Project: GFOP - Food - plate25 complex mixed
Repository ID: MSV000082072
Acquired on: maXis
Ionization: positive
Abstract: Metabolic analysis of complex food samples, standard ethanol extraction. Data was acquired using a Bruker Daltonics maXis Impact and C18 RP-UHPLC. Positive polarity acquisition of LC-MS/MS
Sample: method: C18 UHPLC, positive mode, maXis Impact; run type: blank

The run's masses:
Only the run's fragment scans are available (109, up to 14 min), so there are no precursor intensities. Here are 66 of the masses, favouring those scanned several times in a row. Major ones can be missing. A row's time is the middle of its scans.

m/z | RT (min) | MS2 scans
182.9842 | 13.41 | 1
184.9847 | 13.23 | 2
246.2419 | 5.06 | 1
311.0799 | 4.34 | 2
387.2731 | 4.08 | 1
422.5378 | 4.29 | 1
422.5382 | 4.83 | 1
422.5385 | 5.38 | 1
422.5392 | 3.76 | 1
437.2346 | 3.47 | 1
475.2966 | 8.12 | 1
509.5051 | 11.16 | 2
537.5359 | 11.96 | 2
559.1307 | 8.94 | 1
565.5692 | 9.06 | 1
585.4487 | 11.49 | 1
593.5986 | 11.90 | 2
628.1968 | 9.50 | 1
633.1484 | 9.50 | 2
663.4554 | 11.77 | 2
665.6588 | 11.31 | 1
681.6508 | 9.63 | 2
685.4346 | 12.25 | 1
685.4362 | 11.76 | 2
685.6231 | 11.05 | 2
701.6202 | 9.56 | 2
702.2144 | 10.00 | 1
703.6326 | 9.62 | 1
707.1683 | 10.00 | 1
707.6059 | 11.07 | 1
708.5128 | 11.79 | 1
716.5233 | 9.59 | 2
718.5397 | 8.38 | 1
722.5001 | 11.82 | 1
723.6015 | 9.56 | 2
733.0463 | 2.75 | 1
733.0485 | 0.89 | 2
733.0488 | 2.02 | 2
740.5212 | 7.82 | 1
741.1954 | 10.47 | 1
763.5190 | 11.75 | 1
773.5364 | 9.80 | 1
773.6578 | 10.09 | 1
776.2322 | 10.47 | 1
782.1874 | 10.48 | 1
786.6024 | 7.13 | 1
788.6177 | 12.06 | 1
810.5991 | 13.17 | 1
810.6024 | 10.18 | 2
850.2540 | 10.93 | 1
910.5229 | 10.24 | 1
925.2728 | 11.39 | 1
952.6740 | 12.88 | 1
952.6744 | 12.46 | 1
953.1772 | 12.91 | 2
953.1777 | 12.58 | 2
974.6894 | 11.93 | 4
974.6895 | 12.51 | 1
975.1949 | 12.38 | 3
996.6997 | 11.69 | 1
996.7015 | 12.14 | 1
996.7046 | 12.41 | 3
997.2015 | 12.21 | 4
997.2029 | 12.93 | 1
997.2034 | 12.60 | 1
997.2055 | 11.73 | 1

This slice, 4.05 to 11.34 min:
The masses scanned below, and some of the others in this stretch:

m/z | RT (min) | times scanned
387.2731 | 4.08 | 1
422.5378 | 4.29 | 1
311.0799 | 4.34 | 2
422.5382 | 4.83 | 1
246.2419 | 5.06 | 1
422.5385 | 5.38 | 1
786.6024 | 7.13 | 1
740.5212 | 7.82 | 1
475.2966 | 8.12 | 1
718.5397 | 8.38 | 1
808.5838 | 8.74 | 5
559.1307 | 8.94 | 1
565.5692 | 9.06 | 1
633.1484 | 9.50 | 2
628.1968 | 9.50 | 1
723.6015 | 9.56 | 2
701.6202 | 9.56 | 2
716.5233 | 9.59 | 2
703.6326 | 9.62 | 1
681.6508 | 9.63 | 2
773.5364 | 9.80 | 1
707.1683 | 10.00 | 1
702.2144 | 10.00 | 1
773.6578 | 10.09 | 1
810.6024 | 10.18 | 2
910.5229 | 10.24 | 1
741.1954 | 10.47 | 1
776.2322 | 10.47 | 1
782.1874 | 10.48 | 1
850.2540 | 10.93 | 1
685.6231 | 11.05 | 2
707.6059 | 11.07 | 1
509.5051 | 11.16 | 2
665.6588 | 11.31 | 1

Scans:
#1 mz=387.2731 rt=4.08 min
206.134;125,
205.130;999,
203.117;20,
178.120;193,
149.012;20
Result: The ion is C20H36N4NaO2+. Estimated probability 0.98.
Peak assignments: 205.130 C10H18N2NaO+; 178.120 C9H17NNaO+

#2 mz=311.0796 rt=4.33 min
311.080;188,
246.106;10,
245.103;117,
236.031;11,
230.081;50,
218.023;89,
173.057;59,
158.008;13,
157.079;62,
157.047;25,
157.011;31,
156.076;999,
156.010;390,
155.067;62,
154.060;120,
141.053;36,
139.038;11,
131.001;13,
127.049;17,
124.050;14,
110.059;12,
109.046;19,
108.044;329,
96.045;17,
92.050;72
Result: Likely Sulfadimethoxine, COc1cc(NS(=O)(=O)c2ccc(N)cc2)nc(OC)n1 (C12H14N4O4S, [M+H]+). Estimated probability 0.79. Likely class: Benzene and substituted derivatives.
Ranked candidates for C12H14N4O4S [M+H]+: 0.79 Sulfadimethoxine, COc1cc(NS(=O)(=O)c2ccc(N)cc2)nc(OC)n1; 0.09 sulphamoprine, COc1cc(OC)nc(NS(=O)(=O)c2ccc(N)cc2)n1; 0.05 Sulfadoxine, COc1ncnc(NS(=O)(=O)c2ccc(N)cc2)c1OC; 0.07 none of these
Peak assignments: 311.080 precursor; 245.103 C12H13N4O2+ loss of H2O2S; 218.023 C6H8N3O4S+ (*S(=O)(=O)Nc1cc(OC)nc(OC)n1); 156.076 C6H10N3O2+ (*Nc1cc(OC)nc(OC)n1); 156.010 C6H6NO2S+ (*S(=O)(=O)c1ccc(N)cc1); 154.060 C6H8N3O2+ (*Nc1cc(OC)nc(OC)n1); 108.044 C6H6NO+; 92.050 C6H6N+ (*c1ccc(N)cc1)

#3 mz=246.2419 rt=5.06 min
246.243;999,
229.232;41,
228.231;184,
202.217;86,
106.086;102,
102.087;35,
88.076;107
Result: The ion is C14H32NO2+. Estimated probability 1.00. Likely class: Fatty Acyls.
Peak assignments: 246.243 precursor; 228.231 C14H30NO+ loss of H2O; 202.217 C12H28NO+ loss of C2H4O

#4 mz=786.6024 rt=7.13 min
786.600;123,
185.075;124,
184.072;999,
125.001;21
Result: The ion is C44H85NO8P+. Estimated probability 1.00. Likely class: Glycerophospholipids.
Peak assignments: 786.600 precursor; 184.072 C5H15NO4P+

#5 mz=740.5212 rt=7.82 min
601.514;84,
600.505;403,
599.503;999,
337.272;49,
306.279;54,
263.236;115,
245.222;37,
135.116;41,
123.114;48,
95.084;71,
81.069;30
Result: [M+H]+ of PE 36:4, C41H74NO8P (rule-based lipid annotation). Only the total of carbons and double bonds is known.
Peak assignments: 601.514 C39H69O4+; 599.503 C39H67O4+; 337.272 C21H37O3+; 306.279 C20H36NO+; 263.236 C18H31O+; 135.116 C10H15+; 95.084 C7H11+

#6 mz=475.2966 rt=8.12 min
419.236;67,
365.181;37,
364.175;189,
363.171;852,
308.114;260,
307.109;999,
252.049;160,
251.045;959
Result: Ion C28H44O4P+, likely [M+H]+ of C28H43O4P; structure open. Estimated probability 0.90. Likely class: Organic phosphoric acids and derivatives.
Peak assignments: 419.236 C24H36O4P+ loss of C4H8; 363.171 C20H28O4P+; 307.109 C16H20O4P+; 251.045 C12H12O4P+

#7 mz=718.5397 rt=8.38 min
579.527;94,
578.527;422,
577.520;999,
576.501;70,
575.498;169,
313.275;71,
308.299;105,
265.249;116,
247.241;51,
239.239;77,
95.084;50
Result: phosphatidylethanolamine; PE 34:1; C39H76NO8P; [M+H]+. Only the total of carbons and double bonds is known.
Peak assignments: 578.527 C33H73NO4P+; 577.520 C37H69O4+; 575.498 C37H67O4+; 247.241 C18H31+

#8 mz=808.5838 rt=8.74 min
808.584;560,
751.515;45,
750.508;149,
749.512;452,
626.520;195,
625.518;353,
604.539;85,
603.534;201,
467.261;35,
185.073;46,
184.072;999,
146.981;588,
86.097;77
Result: Tentative composition C44H84NNaO8P+. This scan alone may not settle the call. Estimated probability 0.71.
Peak assignments: 808.584 precursor; 750.508 C40H74NNaO8P+ loss of C4H10; 749.512 C41H75NaO8P+ loss of C3H9N; 626.520 C35H74NNaO4P+; 146.981 C2H5NaO4P+; 86.097 C5H12N+

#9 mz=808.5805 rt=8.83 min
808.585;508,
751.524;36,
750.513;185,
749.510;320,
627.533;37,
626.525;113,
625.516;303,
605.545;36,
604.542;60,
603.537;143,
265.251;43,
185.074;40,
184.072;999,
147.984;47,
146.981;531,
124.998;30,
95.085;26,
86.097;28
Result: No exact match. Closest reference: PC 36:1 ([M+Na]+ 810.5983), shifted by -2.0157 (-H2). So [M+Na]+ of C44H84NO8P. Suggests two fewer hydrogens (one more ring or double bond). The link is tentative.
Peak assignments: 808.585 precursor; 751.524 C41H77NaO8P+ loss of C3H7N; 750.513 C41H76NaO8P+•; 749.510 C41H75NaO8P+ loss of C3H9N; 146.981 C2H5NaO4P+

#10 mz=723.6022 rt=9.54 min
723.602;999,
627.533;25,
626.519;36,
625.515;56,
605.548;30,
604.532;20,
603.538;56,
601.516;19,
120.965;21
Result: Tentative composition C44H80N2NaO4+. This ion alone may not settle the call. Estimated probability 0.69.
Peak assignments: 723.602 precursor; 626.519 C39H71NaO4+•; 603.538 C36H72N2NaO3+

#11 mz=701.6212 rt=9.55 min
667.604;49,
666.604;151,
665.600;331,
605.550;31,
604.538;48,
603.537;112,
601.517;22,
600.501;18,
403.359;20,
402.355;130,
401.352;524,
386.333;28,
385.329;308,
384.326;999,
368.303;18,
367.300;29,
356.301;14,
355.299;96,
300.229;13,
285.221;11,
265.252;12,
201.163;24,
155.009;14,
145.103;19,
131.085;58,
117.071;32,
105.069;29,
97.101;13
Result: Tentative composition C44H81N2O4+. Estimated probability 0.67. Likely class: Fatty Acyls.
Ranked candidates for C44H80N2O4 [M+H]+: 0.28 CCCCCCC(O)CCCCCCCCCCC(=O)NCc1cccc(CNC(=O)CCCCCCCCCCC(O)CCCCCC)c1; 0.17 CCCCCCC(O)CCCCCCCCCCC(=O)NCc1ccc(CNC(=O)CCCCCCCCCCC(O)CCCCCC)cc1; 0.03 CCCCCCCC(O)CCCCCCCCCC(=O)NCc1cccc(CNC(=O)CCCCCCCCCC(O)CCCCCCC)c1; 0.52 none of these
Peak assignments: 665.600 C44H77N2O2+ loss of 2 H2O; 401.352 C26H45N2O+; 384.326 C26H42NO+; 355.299 C25H39O+; 131.085 C10H11+

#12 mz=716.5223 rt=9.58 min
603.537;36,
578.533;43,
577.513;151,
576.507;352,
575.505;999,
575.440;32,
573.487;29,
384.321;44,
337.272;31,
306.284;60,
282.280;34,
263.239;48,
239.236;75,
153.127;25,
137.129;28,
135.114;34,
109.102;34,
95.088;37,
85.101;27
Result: PE 34:2, C39H74NO8P, [M+H]+; phosphatidylethanolamine by its class-specific fragments.
Peak assignments: 575.505 C37H67O4+; 239.236 C16H31O+

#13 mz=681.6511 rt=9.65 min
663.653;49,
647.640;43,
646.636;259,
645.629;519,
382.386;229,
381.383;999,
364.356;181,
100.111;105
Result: [M+H]+ of C42H84N2O4; a weak lead is CCCCCCC(O)CCCCCCCCCCC(=O)NCCCCCCNC(=O)CCCCCCCCCCC(O)CCCCCC or something close to it. Estimated probability 0.51. Likely class: Fatty Acyls.
Peak assignments: 645.629 C42H81N2O2+ loss of 2 H2O; 381.383 C24H49N2O+; 364.356 C24H46NO+; 100.111 C6H14N+

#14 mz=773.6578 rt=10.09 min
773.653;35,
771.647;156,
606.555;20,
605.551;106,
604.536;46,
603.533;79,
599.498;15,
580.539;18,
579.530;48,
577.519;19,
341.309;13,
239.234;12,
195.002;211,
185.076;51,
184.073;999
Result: Fragments are those of a sphingomyelin. Mass fits SM 39:1;O2, C44H89N2O6P, as [M+H]+.
Peak assignments: 773.653 precursor; 184.073 C5H15NO4P+

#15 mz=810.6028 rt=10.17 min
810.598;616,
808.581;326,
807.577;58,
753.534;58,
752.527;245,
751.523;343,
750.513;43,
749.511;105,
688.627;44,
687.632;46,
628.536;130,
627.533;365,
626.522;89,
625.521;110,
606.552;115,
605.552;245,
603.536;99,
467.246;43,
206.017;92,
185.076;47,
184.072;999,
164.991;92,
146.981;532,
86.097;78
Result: The ion is C44H86NNaO8P+. Estimated probability 0.95. Likely class: Glycerophospholipids.
Peak assignments: 810.598 precursor; 753.534 C41H79NaO8P+ loss of C3H7N; 751.523 C41H77NaO8P+ loss of C3H9N; 625.521 C41H69O4+; 206.017 C4H10NNaO5P+; 164.991 C2H7NaO5P+; 146.981 C2H5NaO4P+; 86.097 C5H12N+

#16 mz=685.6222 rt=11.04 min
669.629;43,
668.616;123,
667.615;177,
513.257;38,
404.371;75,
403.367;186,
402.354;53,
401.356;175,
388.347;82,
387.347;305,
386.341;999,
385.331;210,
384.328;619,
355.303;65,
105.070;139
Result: Tentative composition C44H81N2O3+. Estimated probability 0.59.
Ranked candidates for C44H80N2O3 [M+H]+: 0.26 CCCCCCCCCCCCCCCCCC(=O)NCc1cccc(CNC(=O)CCCCCCCCCCC(O)CCCCCC)c1; 0.74 none of these
Peak assignments: 668.616 C44H80N2O2+•; 667.615 C44H79N2O2+ loss of H2O; 403.367 C26H47N2O+; 386.341 C26H44NO+; 384.328 C26H42NO+; 105.070 C8H9+

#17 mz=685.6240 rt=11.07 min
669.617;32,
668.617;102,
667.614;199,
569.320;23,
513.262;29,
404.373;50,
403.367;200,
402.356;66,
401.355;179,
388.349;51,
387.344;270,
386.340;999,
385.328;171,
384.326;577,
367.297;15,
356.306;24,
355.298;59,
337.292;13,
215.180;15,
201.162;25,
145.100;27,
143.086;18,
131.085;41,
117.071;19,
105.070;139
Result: Tentative composition C44H81N2O3+. Estimated probability 0.59.
Ranked candidates for C44H80N2O3 [M+H]+: 0.26 CCCCCCCCCCCCCCCCCC(=O)NCc1cccc(CNC(=O)CCCCCCCCCCC(O)CCCCCC)c1; 0.74 none of these
Peak assignments: 668.617 C44H80N2O2+•; 667.614 C44H79N2O2+ loss of H2O; 403.367 C26H47N2O+; 386.340 C26H44NO+; 384.326 C26H42NO+; 355.298 C25H39O+; 131.085 C10H11+; 105.070 C8H9+

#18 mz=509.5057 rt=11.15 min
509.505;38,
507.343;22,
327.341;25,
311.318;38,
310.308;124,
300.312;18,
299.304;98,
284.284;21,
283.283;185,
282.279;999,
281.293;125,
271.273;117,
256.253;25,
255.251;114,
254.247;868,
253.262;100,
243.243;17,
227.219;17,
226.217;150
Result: [M+H]+ of C32H64N2O2; a weak lead is N-[2-(tetradecanoylamino)ethyl]hexadecanamide, CCCCCCCCCCCCCCCC(=O)NCCNC(=O)CCCCCCCCCCCCC or something close to it. Estimated probability 0.50. Likely class: Fatty Acyls.
Peak assignments: 509.505 precursor; 299.304 C18H39N2O+; 282.279 C18H36NO+; 271.273 C16H35N2O+; 254.247 C16H32NO+; 226.217 C14H28NO+

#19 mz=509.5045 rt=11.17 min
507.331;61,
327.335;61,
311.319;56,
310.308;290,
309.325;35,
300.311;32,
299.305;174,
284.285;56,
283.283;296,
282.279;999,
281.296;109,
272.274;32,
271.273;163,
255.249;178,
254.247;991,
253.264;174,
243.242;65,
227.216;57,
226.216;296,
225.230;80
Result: [M+H]+ of C32H64N2O2; a weak lead is N-[2-(tetradecanoylamino)ethyl]hexadecanamide, CCCCCCCCCCCCCCCC(=O)NCCNC(=O)CCCCCCCCCCCCC or something close to it. Estimated probability 0.50. Likely class: Fatty Acyls.
Peak assignments: 327.335 C20H43N2O+; 310.308 C20H40NO+; 299.305 C18H39N2O+; 282.279 C18H36NO+; 281.296 C18H37N2+; 271.273 C16H35N2O+; 254.247 C16H32NO+; 253.264 C16H33N2+; 243.242 C14H31N2O+; 226.216 C14H28NO+

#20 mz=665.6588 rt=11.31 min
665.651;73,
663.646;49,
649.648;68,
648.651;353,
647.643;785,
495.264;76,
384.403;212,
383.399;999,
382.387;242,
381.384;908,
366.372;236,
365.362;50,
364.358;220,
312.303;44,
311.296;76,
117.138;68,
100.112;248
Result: Ion C42H85N2O3+, likely [M+H]+ of C42H84N2O3; structure open. Estimated probability 0.99. Likely class: Fatty Acyls.
Ranked candidates for C42H84N2O3 [M+H]+: 0.19 CCCCCCCCCCCCCCCCCC(=O)NCCCCCCNC(=O)CCCCCCCCCCC(O)CCCCCC (in silico); 0.81 none of these
Peak assignments: 647.643 C42H83N2O2+ loss of H2O; 383.399 C24H51N2O+; 381.384 C24H49N2O+; 366.372 C24H48NO+; 364.358 C24H46NO+; 311.296 C20H39O2+; 117.138 C6H17N2+; 100.112 C6H14N+

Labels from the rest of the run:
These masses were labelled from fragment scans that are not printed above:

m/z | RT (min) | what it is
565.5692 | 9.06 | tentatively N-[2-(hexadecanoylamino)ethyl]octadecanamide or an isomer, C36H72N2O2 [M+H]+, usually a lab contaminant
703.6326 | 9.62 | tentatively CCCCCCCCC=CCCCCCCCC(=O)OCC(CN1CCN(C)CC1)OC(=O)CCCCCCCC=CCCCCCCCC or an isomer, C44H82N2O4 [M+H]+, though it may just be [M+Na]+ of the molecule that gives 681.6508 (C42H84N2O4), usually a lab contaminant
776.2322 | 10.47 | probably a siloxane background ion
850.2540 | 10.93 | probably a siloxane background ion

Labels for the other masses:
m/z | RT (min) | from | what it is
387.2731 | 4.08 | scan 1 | C20H36N4NaO2+
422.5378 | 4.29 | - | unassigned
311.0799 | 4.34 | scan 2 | likely Sulfadimethoxine, C12H14N4O4S [M+H]+, often an added standard
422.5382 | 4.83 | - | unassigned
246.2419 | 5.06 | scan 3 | C14H32NO2+
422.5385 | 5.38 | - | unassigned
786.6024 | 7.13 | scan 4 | C44H85NO8P+
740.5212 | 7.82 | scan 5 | PE 36:4, C41H74NO8P [M+H]+
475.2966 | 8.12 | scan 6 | probably C28H43O4P [M+H]+
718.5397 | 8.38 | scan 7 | PE 34:1, C39H76NO8P [M+H]+
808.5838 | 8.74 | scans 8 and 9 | probably C44H84NO8P [M+Na]+
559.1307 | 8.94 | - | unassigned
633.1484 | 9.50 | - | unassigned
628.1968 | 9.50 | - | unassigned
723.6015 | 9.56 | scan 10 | tentatively C44H80N2NaO4+
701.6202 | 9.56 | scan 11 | tentatively C44H81N2O4+
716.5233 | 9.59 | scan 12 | PE 34:2, C39H74NO8P [M+H]+
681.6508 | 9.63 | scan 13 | tentatively CCCCCCC(O)CCCCCCCCCCC(=O)NCCCCCCNC(=O)CCCCCCCCCCC(O)CCCCCC or an isomer, C42H84N2O4 [M+H]+, usually a lab contaminant
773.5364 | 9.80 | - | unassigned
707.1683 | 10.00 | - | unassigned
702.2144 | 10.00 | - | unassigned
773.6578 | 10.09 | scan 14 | SM 39:1;O2, C44H89N2O6P [M+H]+
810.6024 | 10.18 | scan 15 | C44H86NNaO8P+
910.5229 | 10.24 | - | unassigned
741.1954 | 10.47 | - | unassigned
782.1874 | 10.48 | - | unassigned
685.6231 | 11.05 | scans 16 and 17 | tentatively C44H81N2O3+
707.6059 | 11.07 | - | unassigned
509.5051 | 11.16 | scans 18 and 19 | tentatively N-[2-(tetradecanoylamino)ethyl]hexadecanamide or an isomer, C32H64N2O2 [M+H]+, usually a lab contaminant
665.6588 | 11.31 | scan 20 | probably C42H84N2O3 [M+H]+